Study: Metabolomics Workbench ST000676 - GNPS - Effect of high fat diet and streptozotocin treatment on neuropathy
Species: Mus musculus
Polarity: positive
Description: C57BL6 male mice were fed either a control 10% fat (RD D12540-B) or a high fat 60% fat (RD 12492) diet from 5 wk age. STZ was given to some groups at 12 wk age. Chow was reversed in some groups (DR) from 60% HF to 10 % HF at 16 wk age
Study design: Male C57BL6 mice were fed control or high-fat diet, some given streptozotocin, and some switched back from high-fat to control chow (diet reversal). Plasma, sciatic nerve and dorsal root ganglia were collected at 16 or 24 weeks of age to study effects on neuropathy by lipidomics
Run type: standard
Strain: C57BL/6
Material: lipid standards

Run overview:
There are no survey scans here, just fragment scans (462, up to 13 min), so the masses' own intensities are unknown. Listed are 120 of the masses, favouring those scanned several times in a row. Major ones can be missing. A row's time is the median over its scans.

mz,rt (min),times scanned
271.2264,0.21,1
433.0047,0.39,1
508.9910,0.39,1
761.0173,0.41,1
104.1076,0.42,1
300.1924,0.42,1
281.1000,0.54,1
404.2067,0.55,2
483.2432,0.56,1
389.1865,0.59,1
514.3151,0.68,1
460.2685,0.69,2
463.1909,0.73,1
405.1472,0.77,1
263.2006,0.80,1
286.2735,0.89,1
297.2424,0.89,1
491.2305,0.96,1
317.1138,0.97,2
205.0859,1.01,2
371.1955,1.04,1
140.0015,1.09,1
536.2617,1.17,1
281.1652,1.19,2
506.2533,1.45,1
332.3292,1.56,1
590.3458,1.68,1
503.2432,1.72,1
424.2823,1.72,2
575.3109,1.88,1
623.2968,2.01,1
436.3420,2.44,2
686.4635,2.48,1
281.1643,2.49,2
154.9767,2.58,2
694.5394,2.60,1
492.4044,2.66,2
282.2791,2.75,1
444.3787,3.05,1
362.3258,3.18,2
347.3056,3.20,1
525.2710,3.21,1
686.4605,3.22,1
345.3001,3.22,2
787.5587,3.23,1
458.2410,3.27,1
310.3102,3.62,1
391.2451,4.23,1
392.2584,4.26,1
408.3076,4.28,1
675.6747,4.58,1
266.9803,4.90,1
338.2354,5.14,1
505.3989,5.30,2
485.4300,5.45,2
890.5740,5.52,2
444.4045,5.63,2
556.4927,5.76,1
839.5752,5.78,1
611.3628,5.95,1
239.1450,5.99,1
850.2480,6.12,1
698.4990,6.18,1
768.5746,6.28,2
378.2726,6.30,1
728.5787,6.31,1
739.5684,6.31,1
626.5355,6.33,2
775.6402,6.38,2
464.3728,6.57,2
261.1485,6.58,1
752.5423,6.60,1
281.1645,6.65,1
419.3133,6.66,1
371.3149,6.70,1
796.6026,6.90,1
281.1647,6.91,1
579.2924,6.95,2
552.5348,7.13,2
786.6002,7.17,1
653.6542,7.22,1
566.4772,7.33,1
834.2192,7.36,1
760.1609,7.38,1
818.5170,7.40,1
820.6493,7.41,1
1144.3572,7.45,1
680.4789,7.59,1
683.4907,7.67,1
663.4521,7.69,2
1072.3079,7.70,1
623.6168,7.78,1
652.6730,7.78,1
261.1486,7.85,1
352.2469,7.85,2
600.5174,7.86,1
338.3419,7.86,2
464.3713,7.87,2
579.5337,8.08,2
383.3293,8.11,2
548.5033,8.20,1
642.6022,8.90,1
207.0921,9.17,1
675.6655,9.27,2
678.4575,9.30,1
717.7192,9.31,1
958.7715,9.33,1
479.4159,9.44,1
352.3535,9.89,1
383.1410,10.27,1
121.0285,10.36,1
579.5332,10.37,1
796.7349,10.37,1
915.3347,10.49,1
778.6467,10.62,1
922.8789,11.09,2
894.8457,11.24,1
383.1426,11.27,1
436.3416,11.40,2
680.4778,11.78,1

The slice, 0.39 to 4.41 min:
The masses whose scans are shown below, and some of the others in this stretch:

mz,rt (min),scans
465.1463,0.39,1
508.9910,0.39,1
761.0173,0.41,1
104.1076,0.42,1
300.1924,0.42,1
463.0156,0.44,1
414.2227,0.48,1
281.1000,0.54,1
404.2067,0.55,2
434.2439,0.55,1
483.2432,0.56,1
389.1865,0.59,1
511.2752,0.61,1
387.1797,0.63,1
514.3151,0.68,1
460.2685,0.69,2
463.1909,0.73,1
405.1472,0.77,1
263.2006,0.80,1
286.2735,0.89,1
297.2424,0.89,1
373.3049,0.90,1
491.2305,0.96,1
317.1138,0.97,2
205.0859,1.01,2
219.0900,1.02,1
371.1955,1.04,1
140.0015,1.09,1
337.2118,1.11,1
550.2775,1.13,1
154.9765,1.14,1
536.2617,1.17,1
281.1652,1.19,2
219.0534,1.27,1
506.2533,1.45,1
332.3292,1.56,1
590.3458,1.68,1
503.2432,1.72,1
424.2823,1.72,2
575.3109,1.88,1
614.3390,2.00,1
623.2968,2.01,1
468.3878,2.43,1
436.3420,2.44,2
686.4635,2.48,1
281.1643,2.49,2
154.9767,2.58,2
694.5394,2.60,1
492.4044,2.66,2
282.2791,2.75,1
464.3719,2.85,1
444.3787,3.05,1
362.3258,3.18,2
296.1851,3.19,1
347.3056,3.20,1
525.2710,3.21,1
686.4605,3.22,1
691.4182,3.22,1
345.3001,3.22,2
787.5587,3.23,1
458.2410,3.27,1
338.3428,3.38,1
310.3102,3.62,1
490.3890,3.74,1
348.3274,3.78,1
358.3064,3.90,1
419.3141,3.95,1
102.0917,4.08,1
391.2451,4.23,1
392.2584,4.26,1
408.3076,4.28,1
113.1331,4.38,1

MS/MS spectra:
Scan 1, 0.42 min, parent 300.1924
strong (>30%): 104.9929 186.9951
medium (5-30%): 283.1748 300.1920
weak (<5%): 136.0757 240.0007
Tentative composition C14H26N3O4+. This spectrum alone may not be enough to confirm it. Some main peaks are unassigned, so the spectrum may be mixed.

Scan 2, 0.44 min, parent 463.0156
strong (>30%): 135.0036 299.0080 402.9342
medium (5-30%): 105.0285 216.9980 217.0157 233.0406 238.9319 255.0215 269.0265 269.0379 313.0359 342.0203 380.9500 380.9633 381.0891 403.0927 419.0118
Candidate ion formulas, none certain: C11H17N2O14P2+, score 0.10.

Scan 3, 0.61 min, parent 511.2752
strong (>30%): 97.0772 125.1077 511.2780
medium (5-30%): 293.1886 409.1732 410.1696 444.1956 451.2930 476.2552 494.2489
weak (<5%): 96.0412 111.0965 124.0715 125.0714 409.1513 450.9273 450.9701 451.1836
Precursor loses NH3 to 494.2489. Small ions: 125.1077 C7H13N2+, 97.0772 C5H9N2+.

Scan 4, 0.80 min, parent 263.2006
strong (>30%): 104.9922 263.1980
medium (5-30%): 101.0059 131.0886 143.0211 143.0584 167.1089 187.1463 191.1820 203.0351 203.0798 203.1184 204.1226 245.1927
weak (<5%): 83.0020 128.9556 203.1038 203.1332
No confident match or formula.

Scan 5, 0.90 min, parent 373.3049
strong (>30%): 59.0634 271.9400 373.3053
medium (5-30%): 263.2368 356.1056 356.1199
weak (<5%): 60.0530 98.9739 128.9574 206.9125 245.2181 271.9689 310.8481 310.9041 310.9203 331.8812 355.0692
Tentative composition C20H41N2O4+. This ion alone may not settle the call.

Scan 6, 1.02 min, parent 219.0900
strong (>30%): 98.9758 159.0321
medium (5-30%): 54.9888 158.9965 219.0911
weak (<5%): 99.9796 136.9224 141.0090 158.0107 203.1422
Reads as metal adduct ion. (p = 0.71)

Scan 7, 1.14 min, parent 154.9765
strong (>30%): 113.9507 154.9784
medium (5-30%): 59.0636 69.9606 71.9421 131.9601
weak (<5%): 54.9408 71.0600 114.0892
Reads as inorganic or metal-containing ion. (p = 0.80)

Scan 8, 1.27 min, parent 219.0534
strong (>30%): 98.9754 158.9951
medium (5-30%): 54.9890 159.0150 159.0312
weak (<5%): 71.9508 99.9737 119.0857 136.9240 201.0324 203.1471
Reads as metal adduct ion. (p = 0.60)

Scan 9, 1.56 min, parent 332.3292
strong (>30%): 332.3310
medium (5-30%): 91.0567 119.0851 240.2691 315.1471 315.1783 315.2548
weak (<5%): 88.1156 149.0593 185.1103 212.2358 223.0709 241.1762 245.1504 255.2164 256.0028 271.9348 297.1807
Ion formula C23H42N+; adduct and structure open. A better scan would help confirm this.

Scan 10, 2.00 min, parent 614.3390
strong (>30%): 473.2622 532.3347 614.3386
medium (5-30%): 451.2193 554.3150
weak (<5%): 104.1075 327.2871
Precursor loses C2H4O2 to 554.3150. Candidate ion formulas, none certain: C27H52NO14+, score 0.30.

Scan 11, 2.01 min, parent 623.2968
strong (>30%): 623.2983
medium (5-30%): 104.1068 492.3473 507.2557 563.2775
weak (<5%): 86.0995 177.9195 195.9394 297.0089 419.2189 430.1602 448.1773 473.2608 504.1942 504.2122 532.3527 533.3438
Precursor loses C2H4O2 to 563.2775. Small ions: 104.1068 C5H14NO+.

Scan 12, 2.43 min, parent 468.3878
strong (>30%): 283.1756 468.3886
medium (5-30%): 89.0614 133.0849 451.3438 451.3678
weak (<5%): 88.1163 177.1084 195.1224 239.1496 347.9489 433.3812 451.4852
Tentative composition C24H54NO7+. This spectrum alone may not be enough to confirm it. (p = 0.55).
Peaks:
  239.1496: C10H23O6+
  283.1756: C12H27O7+
  468.3886: C24H54NO7+ (precursor)

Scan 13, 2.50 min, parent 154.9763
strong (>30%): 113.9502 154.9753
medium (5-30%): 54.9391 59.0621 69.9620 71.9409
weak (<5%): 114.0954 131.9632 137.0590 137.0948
Reads as inorganic or metal-containing ion. A better scan would help confirm this. (p = 0.72)

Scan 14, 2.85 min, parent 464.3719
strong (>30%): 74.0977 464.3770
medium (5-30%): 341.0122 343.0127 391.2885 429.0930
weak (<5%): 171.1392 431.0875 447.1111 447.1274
Small ions: 74.0977 C4H12N+. Candidate ion formulas, none certain: C28H50NO4+, score 0.15.

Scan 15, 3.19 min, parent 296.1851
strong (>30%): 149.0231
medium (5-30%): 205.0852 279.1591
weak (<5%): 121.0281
[M+NH4]+ of C16H22O4; a weak lead is Dibutyl phthalate, CCCCOC(=O)c1ccccc1C(=O)OCCCC or something close to it. (p = 0.53).
Peaks:
  149.0231: C8H5O3+
  279.1591: C16H23O4+ (loss of NH3)

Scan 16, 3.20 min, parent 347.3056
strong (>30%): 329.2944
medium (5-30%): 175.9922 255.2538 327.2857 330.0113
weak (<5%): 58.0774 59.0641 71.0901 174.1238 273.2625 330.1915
Tentative composition C22H39N2O+. A better scan would help confirm this. (p = 0.80).
Peaks:
  329.2944: C22H37N2+ (loss of H2O)

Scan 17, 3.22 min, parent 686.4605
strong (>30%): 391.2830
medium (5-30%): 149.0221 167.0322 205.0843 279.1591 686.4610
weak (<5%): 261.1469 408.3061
Tentative composition C40H64NO8+. This ion alone may not settle the call. (p = 0.72).
Peaks:
  149.0221: C8H5O3+
  167.0322: C8H7O4+
  205.0843: C12H13O3+
  279.1591: C16H23O4+
  391.2830: C24H39O4+
  686.4610: C40H64NO8+ (precursor)

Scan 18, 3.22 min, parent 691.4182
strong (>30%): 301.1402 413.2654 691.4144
Tentative composition C40H60NaO8+. A better scan would help confirm this. (p = 0.86).
Peaks:
  301.1402: C16H22NaO4+
  691.4144: C40H60NaO8+ (precursor)

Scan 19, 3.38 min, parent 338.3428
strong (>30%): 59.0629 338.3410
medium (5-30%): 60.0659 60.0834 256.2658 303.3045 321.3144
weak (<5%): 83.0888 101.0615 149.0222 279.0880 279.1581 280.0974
Ion formula C22H44NO+; adduct and structure open. A better scan would help confirm this.

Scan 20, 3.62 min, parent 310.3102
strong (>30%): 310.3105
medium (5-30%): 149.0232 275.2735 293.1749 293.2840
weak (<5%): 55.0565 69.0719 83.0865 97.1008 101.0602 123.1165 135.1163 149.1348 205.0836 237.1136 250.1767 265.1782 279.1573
Tentative composition C20H40NO+.

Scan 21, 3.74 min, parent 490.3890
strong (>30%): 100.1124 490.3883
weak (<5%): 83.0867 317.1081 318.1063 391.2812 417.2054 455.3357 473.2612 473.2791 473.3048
Likely formula C30H51NO4 ([M+H]+, ion C30H52NO4+). (p = 0.86).
Peaks:
  83.0867: C6H11+
  100.1124: C6H14N+
  391.2812: C24H39O4+ (loss of C6H13N)
  490.3883: C30H52NO4+ (precursor)

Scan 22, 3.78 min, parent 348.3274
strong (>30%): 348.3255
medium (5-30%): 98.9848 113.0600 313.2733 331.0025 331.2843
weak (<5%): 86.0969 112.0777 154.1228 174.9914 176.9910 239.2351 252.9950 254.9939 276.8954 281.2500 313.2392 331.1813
Tentative composition C23H42NO+. A better scan would help confirm this.

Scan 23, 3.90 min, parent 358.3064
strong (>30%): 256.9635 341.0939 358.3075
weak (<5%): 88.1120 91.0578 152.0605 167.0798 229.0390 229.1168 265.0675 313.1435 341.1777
Tentative composition C22H41NNaO+. This ion alone may not settle the call.

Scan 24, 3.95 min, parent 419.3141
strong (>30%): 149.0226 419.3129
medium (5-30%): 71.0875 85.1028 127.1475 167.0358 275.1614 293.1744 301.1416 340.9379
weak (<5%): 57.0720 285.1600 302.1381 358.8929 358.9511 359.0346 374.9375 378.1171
[M+H]+ of C26H42O4; a weak lead is Diisononyl phthalate, CC(C)CCCCCCOC(=O)c1ccccc1C(=O)OCCCCCCC(C)C or something close to it. A better scan would help confirm this. (p = 0.70).
Ranked candidates for C26H42O4 [M+H]+:
  0.36 Diisononyl phthalate, CC(C)CCCCCCOC(=O)c1ccccc1C(=O)OCCCCCCC(C)C
  0.08 Bis(3,5,5-trimethylhexyl) phthalate, CC(CCOC(=O)c1ccccc1C(=O)OCCC(C)CC(C)(C)C)CC(C)(C)C
  0.04 Dinonyl phthalate, CCCCCCCCCOC(=O)c1ccccc1C(=O)OCCCCCCCCC
  0.52 something else
Peaks:
  127.1475: C9H19+
  149.0226: C8H5O3+
  275.1614: C17H23O3+
  293.1744: C17H25O4+
  419.3129: C26H43O4+ (precursor)

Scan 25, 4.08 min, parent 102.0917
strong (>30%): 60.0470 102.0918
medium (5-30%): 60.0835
Tentative composition C5H12NO+.

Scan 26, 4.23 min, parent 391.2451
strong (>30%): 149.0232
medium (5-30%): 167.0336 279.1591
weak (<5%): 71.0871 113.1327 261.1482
Candidate ion formulas, none certain: C23H35O5+, score 0.15.

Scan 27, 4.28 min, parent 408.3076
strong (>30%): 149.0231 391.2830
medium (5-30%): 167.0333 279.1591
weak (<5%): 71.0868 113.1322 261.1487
Tentative composition C24H42NO4+. A better scan would help confirm this. (p = 0.77).
Ranked candidates for C24H38O4 [M+NH4]+:
  0.29 Bis(2-ethylhexyl) terephthalate, CCCCC(CC)COC(=O)c1ccc(C(=O)OCC(CC)CCCC)cc1
  0.07 bis(2-ethylhexyl) benzene-1,3-dicarboxylate, CCCCC(CC)COC(=O)c1cccc(C(=O)OCC(CC)CCCC)c1
  0.04 dioctyl benzene-1,4-dicarboxylate, CCCCCCCCOC(=O)c1ccc(C(=O)OCCCCCCCC)cc1
  0.03 bis(6-methylheptyl) benzene-1,3-dicarboxylate, CC(C)CCCCCOC(=O)c1cccc(C(=O)OCCCCCC(C)C)c1
  0.03 dioctyl benzene-1,3-dicarboxylate, CCCCCCCCOC(=O)c1cccc(C(=O)OCCCCCCCC)c1
  0.54 something else
Peaks:
  149.0231: C8H5O3+
  167.0333: C8H7O4+
  279.1591: C16H23O4+
  391.2830: C24H39O4+ (loss of NH3)

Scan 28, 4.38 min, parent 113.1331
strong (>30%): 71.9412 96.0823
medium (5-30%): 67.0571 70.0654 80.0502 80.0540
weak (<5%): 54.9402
Not annotated.

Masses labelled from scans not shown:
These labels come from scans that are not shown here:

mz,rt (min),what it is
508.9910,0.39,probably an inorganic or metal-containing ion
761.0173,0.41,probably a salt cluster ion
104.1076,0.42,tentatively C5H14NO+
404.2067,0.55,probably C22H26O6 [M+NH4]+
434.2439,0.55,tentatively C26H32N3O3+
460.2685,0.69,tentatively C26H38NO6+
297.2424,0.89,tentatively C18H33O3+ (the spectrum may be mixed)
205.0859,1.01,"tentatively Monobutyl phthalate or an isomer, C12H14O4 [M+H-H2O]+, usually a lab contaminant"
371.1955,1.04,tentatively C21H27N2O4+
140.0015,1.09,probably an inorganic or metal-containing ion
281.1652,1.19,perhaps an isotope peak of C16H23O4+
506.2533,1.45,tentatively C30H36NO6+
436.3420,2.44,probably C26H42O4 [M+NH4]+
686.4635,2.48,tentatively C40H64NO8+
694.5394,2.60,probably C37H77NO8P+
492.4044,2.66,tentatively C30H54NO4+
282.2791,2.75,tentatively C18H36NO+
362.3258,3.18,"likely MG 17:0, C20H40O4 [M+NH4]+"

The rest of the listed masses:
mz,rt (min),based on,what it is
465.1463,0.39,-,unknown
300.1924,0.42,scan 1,tentatively C14H26N3O4+ (the spectrum may be mixed)
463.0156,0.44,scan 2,unknown
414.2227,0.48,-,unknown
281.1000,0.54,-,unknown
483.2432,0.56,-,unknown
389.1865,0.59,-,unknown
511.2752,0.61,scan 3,unknown
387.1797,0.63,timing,probably [M+H]+ of the molecule that gives 404.2067 (C22H26O6)
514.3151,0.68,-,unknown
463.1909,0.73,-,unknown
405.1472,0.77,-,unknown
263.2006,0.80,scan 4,unknown
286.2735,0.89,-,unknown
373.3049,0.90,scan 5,tentatively C20H41N2O4+
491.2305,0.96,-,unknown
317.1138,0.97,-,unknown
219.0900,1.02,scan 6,probably a metal adduct ion
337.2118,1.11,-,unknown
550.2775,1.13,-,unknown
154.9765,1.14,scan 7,probably an inorganic or metal-containing ion
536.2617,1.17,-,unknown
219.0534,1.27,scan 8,probably a metal adduct ion
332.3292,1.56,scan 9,probably C23H42N+
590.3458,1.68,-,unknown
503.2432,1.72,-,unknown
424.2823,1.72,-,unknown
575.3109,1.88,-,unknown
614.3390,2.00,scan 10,unknown
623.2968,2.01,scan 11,unknown
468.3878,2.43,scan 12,tentatively C24H54NO7+
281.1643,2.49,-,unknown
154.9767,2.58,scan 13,probably an inorganic or metal-containing ion
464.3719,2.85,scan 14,unknown
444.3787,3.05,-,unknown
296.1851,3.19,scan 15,"tentatively Dibutyl phthalate or an isomer, C16H22O4 [M+NH4]+, usually a lab contaminant"
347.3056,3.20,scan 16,tentatively C22H39N2O+
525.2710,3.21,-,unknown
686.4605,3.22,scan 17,tentatively C40H64NO8+
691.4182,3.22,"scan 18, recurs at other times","tentatively C40H60NaO8+ (perhaps background, or a peak's tail)"
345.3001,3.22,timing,probably [M+H]+ of the molecule that gives 362.3258 (likely MG 17:0)
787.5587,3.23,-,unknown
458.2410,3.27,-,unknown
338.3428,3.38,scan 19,probably C22H44NO+
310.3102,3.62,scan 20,tentatively C20H40NO+
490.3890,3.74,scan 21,probably C30H51NO4 [M+H]+
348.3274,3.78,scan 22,tentatively C23H42NO+
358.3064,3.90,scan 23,tentatively C22H41NNaO+
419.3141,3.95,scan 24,"tentatively Diisononyl phthalate or an isomer, C26H42O4 [M+H]+, usually a lab contaminant"
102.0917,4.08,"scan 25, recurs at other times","tentatively C5H12NO+ (perhaps background, or a peak's tail)"
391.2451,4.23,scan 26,unknown
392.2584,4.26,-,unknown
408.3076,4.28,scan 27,tentatively C24H42NO4+
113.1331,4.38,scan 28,unknown

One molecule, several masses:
- At 0.55 min, 2 masses probably come from one molecule, C22H26O6: 404.2067 [M+NH4]+ and 387.1797 [M+H]+.
- At 3.18 min, 2 masses probably come from one molecule, likely MG 17:0 (C20H40O4): 362.3258 [M+NH4]+ and 345.3001 [M+H]+.